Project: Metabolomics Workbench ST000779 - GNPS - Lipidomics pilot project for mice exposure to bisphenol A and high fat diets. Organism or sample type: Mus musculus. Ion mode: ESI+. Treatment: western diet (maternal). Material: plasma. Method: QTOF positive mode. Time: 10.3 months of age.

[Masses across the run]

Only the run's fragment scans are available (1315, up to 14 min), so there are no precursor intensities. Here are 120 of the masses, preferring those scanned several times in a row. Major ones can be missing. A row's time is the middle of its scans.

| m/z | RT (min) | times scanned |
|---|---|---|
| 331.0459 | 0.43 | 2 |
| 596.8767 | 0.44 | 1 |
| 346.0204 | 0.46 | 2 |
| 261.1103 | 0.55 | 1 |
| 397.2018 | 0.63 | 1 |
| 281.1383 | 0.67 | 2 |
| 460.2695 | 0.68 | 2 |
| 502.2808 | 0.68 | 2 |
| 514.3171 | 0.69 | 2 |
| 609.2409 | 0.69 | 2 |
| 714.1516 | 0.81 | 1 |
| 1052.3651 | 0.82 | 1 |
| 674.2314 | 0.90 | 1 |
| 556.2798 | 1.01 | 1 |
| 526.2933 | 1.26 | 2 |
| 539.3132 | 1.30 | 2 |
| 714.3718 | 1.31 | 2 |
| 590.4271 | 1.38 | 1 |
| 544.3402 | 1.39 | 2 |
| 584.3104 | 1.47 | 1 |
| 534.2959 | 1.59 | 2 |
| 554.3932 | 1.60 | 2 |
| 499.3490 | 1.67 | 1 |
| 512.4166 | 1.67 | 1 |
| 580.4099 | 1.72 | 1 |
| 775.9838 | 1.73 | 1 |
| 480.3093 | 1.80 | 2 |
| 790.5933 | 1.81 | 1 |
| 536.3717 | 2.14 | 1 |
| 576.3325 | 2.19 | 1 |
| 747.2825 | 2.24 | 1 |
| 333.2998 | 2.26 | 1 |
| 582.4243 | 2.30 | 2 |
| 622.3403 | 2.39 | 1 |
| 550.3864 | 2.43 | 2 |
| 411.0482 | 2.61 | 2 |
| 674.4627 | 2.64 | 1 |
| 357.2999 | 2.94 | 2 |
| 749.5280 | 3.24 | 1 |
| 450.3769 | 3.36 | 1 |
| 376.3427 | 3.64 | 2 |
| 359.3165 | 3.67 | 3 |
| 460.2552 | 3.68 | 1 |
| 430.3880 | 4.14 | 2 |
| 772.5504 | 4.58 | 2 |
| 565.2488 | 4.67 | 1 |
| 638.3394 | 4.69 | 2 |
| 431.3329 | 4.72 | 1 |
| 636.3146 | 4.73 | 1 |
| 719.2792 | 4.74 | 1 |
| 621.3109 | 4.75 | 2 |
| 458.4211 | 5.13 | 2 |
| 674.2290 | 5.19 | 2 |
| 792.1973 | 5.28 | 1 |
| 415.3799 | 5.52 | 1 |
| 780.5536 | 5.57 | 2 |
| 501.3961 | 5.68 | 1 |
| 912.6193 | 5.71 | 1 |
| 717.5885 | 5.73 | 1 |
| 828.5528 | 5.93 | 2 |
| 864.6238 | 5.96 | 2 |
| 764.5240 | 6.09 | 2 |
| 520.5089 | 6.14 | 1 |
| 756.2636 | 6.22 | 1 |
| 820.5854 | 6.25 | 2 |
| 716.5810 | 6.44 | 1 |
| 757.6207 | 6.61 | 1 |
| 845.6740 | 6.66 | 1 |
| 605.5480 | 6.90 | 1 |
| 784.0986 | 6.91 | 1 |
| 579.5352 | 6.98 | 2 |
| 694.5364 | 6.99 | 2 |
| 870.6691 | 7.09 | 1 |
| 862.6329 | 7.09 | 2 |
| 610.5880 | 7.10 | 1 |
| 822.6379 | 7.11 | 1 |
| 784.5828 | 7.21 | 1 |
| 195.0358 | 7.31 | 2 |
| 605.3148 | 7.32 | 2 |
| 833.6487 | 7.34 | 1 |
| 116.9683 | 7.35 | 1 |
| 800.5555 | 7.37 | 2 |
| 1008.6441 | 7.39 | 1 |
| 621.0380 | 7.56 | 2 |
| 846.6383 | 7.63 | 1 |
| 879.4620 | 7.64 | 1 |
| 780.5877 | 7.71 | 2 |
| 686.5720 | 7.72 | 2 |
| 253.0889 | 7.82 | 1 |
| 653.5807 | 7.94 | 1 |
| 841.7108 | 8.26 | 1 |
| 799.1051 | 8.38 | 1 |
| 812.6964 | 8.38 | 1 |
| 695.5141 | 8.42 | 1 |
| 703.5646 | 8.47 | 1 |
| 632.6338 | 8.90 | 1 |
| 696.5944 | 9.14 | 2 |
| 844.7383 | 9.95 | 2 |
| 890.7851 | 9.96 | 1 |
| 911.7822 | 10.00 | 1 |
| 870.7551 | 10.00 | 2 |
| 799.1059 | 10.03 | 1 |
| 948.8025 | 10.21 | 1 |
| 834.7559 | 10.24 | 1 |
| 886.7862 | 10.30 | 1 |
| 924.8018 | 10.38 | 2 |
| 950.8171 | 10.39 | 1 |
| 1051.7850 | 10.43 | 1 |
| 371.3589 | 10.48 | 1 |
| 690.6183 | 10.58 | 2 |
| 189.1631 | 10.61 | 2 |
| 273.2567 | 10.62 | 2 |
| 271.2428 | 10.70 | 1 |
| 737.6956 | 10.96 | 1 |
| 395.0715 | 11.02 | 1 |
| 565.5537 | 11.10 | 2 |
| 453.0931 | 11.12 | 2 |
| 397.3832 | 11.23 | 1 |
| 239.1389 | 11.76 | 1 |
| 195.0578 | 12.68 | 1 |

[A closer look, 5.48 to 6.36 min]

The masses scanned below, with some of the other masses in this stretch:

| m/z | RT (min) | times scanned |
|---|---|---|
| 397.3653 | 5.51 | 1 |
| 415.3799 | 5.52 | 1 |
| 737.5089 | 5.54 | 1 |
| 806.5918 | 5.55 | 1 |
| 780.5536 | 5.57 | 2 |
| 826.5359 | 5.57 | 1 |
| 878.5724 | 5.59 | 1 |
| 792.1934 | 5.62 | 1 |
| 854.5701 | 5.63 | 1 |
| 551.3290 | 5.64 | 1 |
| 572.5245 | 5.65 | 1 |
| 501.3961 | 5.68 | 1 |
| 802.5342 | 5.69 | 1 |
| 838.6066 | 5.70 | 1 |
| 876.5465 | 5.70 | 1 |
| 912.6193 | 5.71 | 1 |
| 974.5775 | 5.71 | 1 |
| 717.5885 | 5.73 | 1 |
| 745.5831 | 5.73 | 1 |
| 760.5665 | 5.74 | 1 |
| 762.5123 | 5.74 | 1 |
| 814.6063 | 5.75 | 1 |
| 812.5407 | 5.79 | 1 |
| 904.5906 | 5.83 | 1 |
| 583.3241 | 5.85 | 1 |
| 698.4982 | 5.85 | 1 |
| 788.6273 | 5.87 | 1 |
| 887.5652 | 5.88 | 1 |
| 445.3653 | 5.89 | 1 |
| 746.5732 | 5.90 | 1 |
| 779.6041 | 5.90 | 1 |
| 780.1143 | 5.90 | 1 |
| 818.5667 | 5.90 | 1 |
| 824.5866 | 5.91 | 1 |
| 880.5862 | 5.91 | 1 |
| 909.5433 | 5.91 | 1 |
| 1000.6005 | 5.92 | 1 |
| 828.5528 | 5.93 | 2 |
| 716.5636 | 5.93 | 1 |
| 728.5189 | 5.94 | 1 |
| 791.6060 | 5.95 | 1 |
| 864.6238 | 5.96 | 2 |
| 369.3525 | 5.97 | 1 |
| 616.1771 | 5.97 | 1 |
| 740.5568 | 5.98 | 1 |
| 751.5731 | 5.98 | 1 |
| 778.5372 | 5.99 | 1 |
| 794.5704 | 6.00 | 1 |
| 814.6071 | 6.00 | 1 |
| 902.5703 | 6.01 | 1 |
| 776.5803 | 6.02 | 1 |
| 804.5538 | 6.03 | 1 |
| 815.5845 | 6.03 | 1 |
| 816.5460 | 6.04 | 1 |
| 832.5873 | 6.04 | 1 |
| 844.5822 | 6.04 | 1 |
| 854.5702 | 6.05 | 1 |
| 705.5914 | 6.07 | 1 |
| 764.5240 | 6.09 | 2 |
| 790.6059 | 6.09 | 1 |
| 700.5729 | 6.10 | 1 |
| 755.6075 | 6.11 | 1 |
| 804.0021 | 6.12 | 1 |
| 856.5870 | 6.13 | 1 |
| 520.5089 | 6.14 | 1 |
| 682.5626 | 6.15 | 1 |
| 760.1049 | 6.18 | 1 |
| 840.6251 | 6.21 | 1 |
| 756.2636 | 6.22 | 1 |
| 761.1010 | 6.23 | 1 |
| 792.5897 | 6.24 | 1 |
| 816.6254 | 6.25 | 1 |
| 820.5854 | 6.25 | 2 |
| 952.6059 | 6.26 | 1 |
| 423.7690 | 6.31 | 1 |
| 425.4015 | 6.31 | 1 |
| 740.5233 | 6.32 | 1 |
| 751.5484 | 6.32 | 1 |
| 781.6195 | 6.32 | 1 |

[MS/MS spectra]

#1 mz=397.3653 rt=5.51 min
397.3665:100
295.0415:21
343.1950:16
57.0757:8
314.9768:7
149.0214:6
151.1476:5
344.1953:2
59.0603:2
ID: Small ions: 151.1476 C11H19+, 59.0603 C2H7N2+.

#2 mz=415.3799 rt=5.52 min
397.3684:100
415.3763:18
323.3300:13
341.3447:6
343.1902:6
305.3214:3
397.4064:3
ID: Candidate ion formulas, none certain: C25H51O4+ 0.88. The first would be C25H50O4 as [M+H]+. Under C25H51O4+: fragments: 397.3684 C25H49O3+, 323.3300 C22H43O+. Neutral losses: H2O to 397.3684.

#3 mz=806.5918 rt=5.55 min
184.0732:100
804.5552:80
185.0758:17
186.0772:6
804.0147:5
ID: Likely the lipid PS 37:0 (C43H84NO10P, [M+H]+). Estimated probability 0.85.
Assigned peaks:
  m/z 184.0732 C5H15NO4P+

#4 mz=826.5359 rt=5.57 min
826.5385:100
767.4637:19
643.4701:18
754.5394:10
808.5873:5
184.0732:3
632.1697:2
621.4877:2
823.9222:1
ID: C46H78NNaO8P+; most likely C46H78NO8P as [M+Na]+. No structure assigned. Estimated probability 0.92. Class: Glycerophospholipids.
Assigned peaks:
  m/z 767.4637 C43H69NaO8P+ (C3H9N lost)
  m/z 826.5385 C46H78NNaO8P+ (precursor)

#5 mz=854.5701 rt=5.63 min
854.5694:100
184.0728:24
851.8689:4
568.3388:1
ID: Likely the lipid PC 42:10 (C50H80NO8P, [M+H]+). Estimated probability 0.82.
Assigned peaks:
  m/z 184.0728 C5H15NO4P+
  m/z 854.5694 C50H81NO8P+ (precursor)

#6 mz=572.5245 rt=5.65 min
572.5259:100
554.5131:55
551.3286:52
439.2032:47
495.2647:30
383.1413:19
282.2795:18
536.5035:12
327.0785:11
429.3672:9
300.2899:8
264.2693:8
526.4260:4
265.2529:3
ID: Neutral losses: H2O to 554.5131, 2 H2O to 536.5035.

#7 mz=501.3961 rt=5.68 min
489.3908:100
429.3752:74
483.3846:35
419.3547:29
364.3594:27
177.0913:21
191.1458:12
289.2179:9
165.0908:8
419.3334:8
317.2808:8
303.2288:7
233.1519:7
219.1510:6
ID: Neutral losses: H2O to 483.3846.

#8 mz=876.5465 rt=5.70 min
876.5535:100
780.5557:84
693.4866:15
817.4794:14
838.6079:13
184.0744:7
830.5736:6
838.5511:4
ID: Ion formula probably C50H80NNaO8P+.

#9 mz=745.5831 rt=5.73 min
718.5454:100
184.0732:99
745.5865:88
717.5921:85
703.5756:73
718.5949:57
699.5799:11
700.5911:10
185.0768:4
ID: Neutral losses: C2H2O to 703.5756, CH2O2 to 699.5799.

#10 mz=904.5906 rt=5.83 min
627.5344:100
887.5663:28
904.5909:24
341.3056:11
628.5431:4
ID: Lipid: PI 38:4 (C47H83O13P, [M+NH4]+). Only the total of carbons and double bonds is known.
Assigned peaks:
  m/z 341.3056 C21H41O3+
  m/z 627.5344 C41H71O4+
  m/z 887.5663 C47H84O13P+ (NH3 lost)
  m/z 904.5909 C47H87NO13P+ (precursor)

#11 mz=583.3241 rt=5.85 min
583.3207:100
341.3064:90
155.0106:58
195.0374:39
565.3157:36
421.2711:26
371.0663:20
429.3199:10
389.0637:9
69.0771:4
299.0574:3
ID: Neutral losses: H2O to 565.3157, C6H10O5 to 421.2711.

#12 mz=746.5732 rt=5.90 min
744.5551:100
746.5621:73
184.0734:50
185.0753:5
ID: Ion formula probably C41H81NO8P+.

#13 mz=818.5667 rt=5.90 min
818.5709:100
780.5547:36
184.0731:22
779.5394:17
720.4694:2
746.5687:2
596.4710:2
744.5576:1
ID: Level 4: C47H81NO8P+.
Assigned peaks:
  m/z 184.0731 C5H15NO4P+
  m/z 596.4710 C38H62NO4+
  m/z 780.5547 C44H79NO8P+ (C3H2 lost)
  m/z 818.5709 C47H81NO8P+ (precursor)

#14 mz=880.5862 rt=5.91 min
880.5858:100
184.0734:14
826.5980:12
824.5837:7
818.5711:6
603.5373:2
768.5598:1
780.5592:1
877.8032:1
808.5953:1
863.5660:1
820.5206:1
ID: Level 3: PC 44:11 | C52H82NO8P | [M+H]+.
Assigned peaks:
  m/z 184.0734 C5H15NO4P+
  m/z 603.5373 C39H71O4+
  m/z 768.5598 C50H74NO5+
  m/z 780.5592 C51H74NO5+
  m/z 880.5858 C52H83NO8P+ (precursor)

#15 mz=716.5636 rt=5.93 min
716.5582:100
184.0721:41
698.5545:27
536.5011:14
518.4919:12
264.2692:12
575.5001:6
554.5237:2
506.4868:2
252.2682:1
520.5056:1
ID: Neutral losses: H2O to 698.5545, C6H12O6 to 536.5011.

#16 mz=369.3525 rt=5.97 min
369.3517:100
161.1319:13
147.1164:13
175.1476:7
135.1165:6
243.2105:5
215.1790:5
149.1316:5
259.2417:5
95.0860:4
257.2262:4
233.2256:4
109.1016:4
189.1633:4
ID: Ion formula C27H45+; adduct and structure open. Estimated probability 1.00. Class: Steroids and steroid derivatives.
Assigned peaks:
  m/z 95.0860 C7H11+
  m/z 109.1016 C8H13+
  m/z 135.1165 C10H15+
  m/z 147.1164 C11H15+
  m/z 161.1319 C12H17+
  m/z 175.1476 C13H19+
  m/z 189.1633 C14H21+
  m/z 215.1790 C16H23+
  m/z 233.2256 C17H29+
  m/z 243.2105 C18H27+
  m/z 257.2262 C19H29+
  m/z 259.2417 C19H31+
  m/z 369.3517 C27H45+ (precursor)

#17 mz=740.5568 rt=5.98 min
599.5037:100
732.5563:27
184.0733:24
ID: Ion formula C42H79NO7P+; adduct and structure open. Estimated probability 0.91.
Assigned peaks:
  m/z 184.0733 C5H15NO4P+
  m/z 599.5037 C39H67O4+

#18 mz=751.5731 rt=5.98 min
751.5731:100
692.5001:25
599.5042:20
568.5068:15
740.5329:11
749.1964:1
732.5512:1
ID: Likely the lipid SM 36:2;O2 (C41H81N2O6P, [M+Na]+). Estimated probability 0.87.
Assigned peaks:
  m/z 692.5001 C38H72NNaO6P+ (C3H9N lost)
  m/z 751.5731 C41H81N2NaO6P+ (precursor)

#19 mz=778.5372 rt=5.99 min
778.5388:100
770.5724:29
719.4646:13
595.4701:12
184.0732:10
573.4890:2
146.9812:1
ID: Ion formula probably C42H78NNaO8P+. Estimated probability 0.79. Class: Glycerophospholipids.
Assigned peaks:
  m/z 719.4646 C39H69NaO8P+ (C3H9N lost)
  m/z 778.5388 C42H78NNaO8P+ (precursor)

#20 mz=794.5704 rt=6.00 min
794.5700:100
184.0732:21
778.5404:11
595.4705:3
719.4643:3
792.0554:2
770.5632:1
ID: Ion formula probably C45H81NO8P+. Estimated probability 0.56.
Assigned peaks:
  m/z 184.0732 C5H15NO4P+
  m/z 778.5404 C44H77NO8P+ (CH4 lost)
  m/z 794.5700 C45H81NO8P+ (precursor)

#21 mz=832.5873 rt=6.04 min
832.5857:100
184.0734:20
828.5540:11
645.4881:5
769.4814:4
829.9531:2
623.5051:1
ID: [M+H]+ of PC 40:7, C48H82NO8P (rule-based lipid annotation). Sum composition; the individual chains are not resolved.
Assigned peaks:
  m/z 184.0734 C5H15NO4P+
  m/z 645.4881 C36H70O7P+
  m/z 832.5857 C48H83NO8P+ (precursor)

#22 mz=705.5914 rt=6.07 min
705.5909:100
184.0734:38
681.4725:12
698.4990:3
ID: Level 3: SM 34:0;O2 | C39H81N2O6P | [M+H]+.
Assigned peaks:
  m/z 184.0734 C5H15NO4P+
  m/z 705.5909 C39H82N2O6P+ (precursor)

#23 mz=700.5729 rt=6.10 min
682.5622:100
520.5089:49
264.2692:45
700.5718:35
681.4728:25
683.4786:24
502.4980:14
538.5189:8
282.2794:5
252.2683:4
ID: [M+H]+ of HexCer 18:1;O2/16:0, C40H77NO8 (rule-based lipid annotation).
Assigned peaks:
  m/z 264.2692 C18H34N+
  m/z 282.2794 C18H36NO+
  m/z 502.4980 C34H64NO+
  m/z 520.5089 C34H66NO2+
  m/z 538.5189 C34H68NO3+
  m/z 682.5622 C40H76NO7+ (H2O lost)
  m/z 700.5718 C40H78NO8+ (precursor)

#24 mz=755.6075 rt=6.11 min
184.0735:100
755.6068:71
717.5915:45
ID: Level 3: SM 38:3;O2 | C43H83N2O6P | [M+H]+.
Assigned peaks:
  m/z 184.0735 C5H15NO4P+
  m/z 717.5915 C40H82N2O6P+ (C3H2 lost)
  m/z 755.6068 C43H84N2O6P+ (precursor)

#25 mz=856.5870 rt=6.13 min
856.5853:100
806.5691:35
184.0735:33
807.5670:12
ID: Lipid: PC 42:9 (C50H82NO8P, [M+H]+). Only the total of carbons and double bonds is known.
Assigned peaks:
  m/z 184.0735 C5H15NO4P+
  m/z 806.5691 C46H81NO8P+ (C4H2 lost)
  m/z 856.5853 C50H83NO8P+ (precursor)

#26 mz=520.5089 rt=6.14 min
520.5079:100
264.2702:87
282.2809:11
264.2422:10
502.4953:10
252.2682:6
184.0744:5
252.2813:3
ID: Ion formula C34H66NO2+; adduct and structure open. Estimated probability 1.00. Class: Sphingolipids.
Assigned peaks:
  m/z 252.2682 C17H34N+
  m/z 264.2702 C18H34N+
  m/z 282.2809 C18H36NO+
  m/z 520.5079 C34H66NO2+ (precursor)

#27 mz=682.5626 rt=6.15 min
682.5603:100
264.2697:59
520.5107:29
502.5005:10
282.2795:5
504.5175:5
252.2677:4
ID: Appears at about the same time as scan 23, and together they fit one molecule, C40H77NO8, as [M+H]+ there and [M+H-H2O]+ here. That would make the ion C40H76NO7+.
Assigned peaks:
  m/z 252.2677 C17H34N+
  m/z 264.2697 C18H34N+
  m/z 282.2795 C18H36NO+
  m/z 502.5005 C34H64NO+
  m/z 520.5107 C34H66NO2+
  m/z 682.5603 C40H76NO7+ (precursor)

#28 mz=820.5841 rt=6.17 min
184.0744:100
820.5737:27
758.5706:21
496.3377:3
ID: Ion formula C47H83NO8P+; adduct and structure open. Estimated probability 0.95. Class: Glycerophospholipids.
Assigned peaks:
  m/z 184.0744 C5H15NO4P+

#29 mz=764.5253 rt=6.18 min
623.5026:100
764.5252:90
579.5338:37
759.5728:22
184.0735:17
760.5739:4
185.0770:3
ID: Ion formula probably C43H75NO8P+. A better scan would help confirm this.

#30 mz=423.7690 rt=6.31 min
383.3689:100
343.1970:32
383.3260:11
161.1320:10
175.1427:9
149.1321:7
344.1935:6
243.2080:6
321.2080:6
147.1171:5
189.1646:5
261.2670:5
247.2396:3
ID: Small ions: 161.1320 C12H17+, 149.1321 C11H17+, 147.1171 C11H15+.

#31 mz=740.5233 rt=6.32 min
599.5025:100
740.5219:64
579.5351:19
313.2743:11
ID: Fragments are those of a phosphatidylethanolamine. Mass fits PE 36:4, C41H74NO8P, as [M+H]+.
Assigned peaks:
  m/z 313.2743 C19H37O3+
  m/z 579.5351 C37H71O4+
  m/z 599.5025 C39H67O4+
  m/z 740.5219 C41H75NO8P+ (precursor)

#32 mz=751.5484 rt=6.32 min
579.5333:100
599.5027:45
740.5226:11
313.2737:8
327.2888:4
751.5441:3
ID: C40H80O10P+; most likely C40H79O10P as [M+H]+. No structure assigned. Estimated probability 0.98.
Assigned peaks:
  m/z 313.2737 C19H37O3+
  m/z 579.5333 C37H71O4+
  m/z 599.5027 C39H67O4+
  m/z 751.5441 C40H80O10P+ (precursor)

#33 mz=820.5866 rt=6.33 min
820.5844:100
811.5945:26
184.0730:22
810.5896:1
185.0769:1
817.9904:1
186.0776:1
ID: Ion formula probably C47H83NO8P+.

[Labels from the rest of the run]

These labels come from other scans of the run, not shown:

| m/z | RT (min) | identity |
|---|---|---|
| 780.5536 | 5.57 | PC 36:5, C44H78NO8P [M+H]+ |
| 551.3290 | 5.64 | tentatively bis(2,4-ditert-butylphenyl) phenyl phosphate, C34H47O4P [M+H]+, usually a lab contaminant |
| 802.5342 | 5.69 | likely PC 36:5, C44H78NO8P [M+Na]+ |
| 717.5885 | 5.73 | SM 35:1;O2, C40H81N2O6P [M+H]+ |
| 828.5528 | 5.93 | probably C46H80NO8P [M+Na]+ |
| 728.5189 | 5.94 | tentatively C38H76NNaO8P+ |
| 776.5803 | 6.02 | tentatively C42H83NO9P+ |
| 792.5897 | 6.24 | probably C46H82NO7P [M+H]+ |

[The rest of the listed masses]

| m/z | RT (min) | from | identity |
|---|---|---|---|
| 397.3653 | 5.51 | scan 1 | not assigned |
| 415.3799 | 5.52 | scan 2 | not assigned |
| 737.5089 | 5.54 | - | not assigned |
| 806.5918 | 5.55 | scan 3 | likely PS 37:0, C43H84NO10P [M+H]+ |
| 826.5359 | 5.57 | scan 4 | probably C46H78NO8P [M+Na]+ |
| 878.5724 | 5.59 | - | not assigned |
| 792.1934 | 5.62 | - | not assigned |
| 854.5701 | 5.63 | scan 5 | likely PC 42:10, C50H80NO8P [M+H]+ |
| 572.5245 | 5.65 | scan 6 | not assigned |
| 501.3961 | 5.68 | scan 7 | not assigned |
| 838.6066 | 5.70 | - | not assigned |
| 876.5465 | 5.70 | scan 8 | tentatively C50H80NNaO8P+ |
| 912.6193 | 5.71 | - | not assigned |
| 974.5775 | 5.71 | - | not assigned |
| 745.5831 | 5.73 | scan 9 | not assigned |
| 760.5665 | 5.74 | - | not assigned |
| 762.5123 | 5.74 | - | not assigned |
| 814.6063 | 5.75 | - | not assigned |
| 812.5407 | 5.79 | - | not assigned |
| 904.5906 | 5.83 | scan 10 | PI 38:4, C47H83O13P [M+NH4]+ |
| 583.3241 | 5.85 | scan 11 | not assigned |
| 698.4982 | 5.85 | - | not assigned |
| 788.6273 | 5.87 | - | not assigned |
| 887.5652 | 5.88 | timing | probably [M+H]+ of the molecule that gives 904.5906 (PI 38:4) |
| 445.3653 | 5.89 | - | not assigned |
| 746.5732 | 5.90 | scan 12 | tentatively C41H81NO8P+ |
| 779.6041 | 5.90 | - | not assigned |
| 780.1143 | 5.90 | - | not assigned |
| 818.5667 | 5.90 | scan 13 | C47H81NO8P+ |
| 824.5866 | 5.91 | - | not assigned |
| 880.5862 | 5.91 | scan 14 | PC 44:11, C52H82NO8P [M+H]+ |
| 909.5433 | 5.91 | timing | probably [M+Na]+ of the molecule that gives 904.5906 (PI 38:4) |
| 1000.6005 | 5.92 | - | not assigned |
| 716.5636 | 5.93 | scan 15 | not assigned |
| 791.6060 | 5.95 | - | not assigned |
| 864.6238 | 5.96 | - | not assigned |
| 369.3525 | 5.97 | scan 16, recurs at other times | C27H45+ (perhaps background, or a peak's tail) |
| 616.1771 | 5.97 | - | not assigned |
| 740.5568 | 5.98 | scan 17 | C42H79NO7P+ |
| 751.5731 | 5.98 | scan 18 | likely SM 36:2;O2, C41H81N2O6P [M+Na]+ |
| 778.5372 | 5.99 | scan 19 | tentatively C42H78NNaO8P+ |
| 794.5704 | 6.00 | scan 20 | tentatively C45H81NO8P+ |
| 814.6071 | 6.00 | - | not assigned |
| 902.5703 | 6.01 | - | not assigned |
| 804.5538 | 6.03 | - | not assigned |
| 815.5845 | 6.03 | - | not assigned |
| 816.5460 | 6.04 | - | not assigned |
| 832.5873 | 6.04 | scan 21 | PC 40:7, C48H82NO8P [M+H]+ |
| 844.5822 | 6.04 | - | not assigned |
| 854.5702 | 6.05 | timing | probably [M+Na]+ of the molecule that gives 832.5873 (PC 40:7) |
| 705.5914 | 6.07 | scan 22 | SM 34:0;O2, C39H81N2O6P [M+H]+ |
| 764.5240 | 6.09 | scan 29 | tentatively C43H75NO8P+ |
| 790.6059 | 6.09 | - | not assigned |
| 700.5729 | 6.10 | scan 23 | HexCer 18:1;O2/16:0, C40H77NO8 [M+H]+ |
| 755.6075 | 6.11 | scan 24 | SM 38:3;O2, C43H83N2O6P [M+H]+ |
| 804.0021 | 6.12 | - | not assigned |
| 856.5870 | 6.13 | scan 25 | PC 42:9, C50H82NO8P [M+H]+ |
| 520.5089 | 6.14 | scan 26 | C34H66NO2+ |
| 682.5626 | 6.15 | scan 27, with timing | probably [M+H-H2O]+ of the molecule that gives 700.5729 (HexCer 18:1;O2/16:0) |
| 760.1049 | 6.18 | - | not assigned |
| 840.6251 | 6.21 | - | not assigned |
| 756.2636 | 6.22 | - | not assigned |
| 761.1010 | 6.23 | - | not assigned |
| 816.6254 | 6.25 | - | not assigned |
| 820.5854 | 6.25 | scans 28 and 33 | C47H83NO8P+ |
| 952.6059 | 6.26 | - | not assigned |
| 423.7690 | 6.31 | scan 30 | not assigned |
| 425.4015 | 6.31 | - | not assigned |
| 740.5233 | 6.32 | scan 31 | PE 36:4, C41H74NO8P [M+H]+ |
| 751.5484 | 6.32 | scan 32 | probably C40H79O10P [M+H]+ |
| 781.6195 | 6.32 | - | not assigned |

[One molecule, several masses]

- At 5.83 min, 3 masses probably come from one molecule, PI 38:4 (C47H83O13P): 904.5906 [M+NH4]+, 887.5652 [M+H]+ and 909.5433 [M+Na]+.
- At 6.04 min, 2 masses probably come from one molecule, PC 40:7 (C48H82NO8P): 832.5873 [M+H]+ and 854.5702 [M+Na]+.
- At 6.10 min, 2 masses probably come from one molecule, HexCer 18:1;O2/16:0 (C40H77NO8): 700.5729 [M+H]+ and 682.5626 [M+H-H2O]+.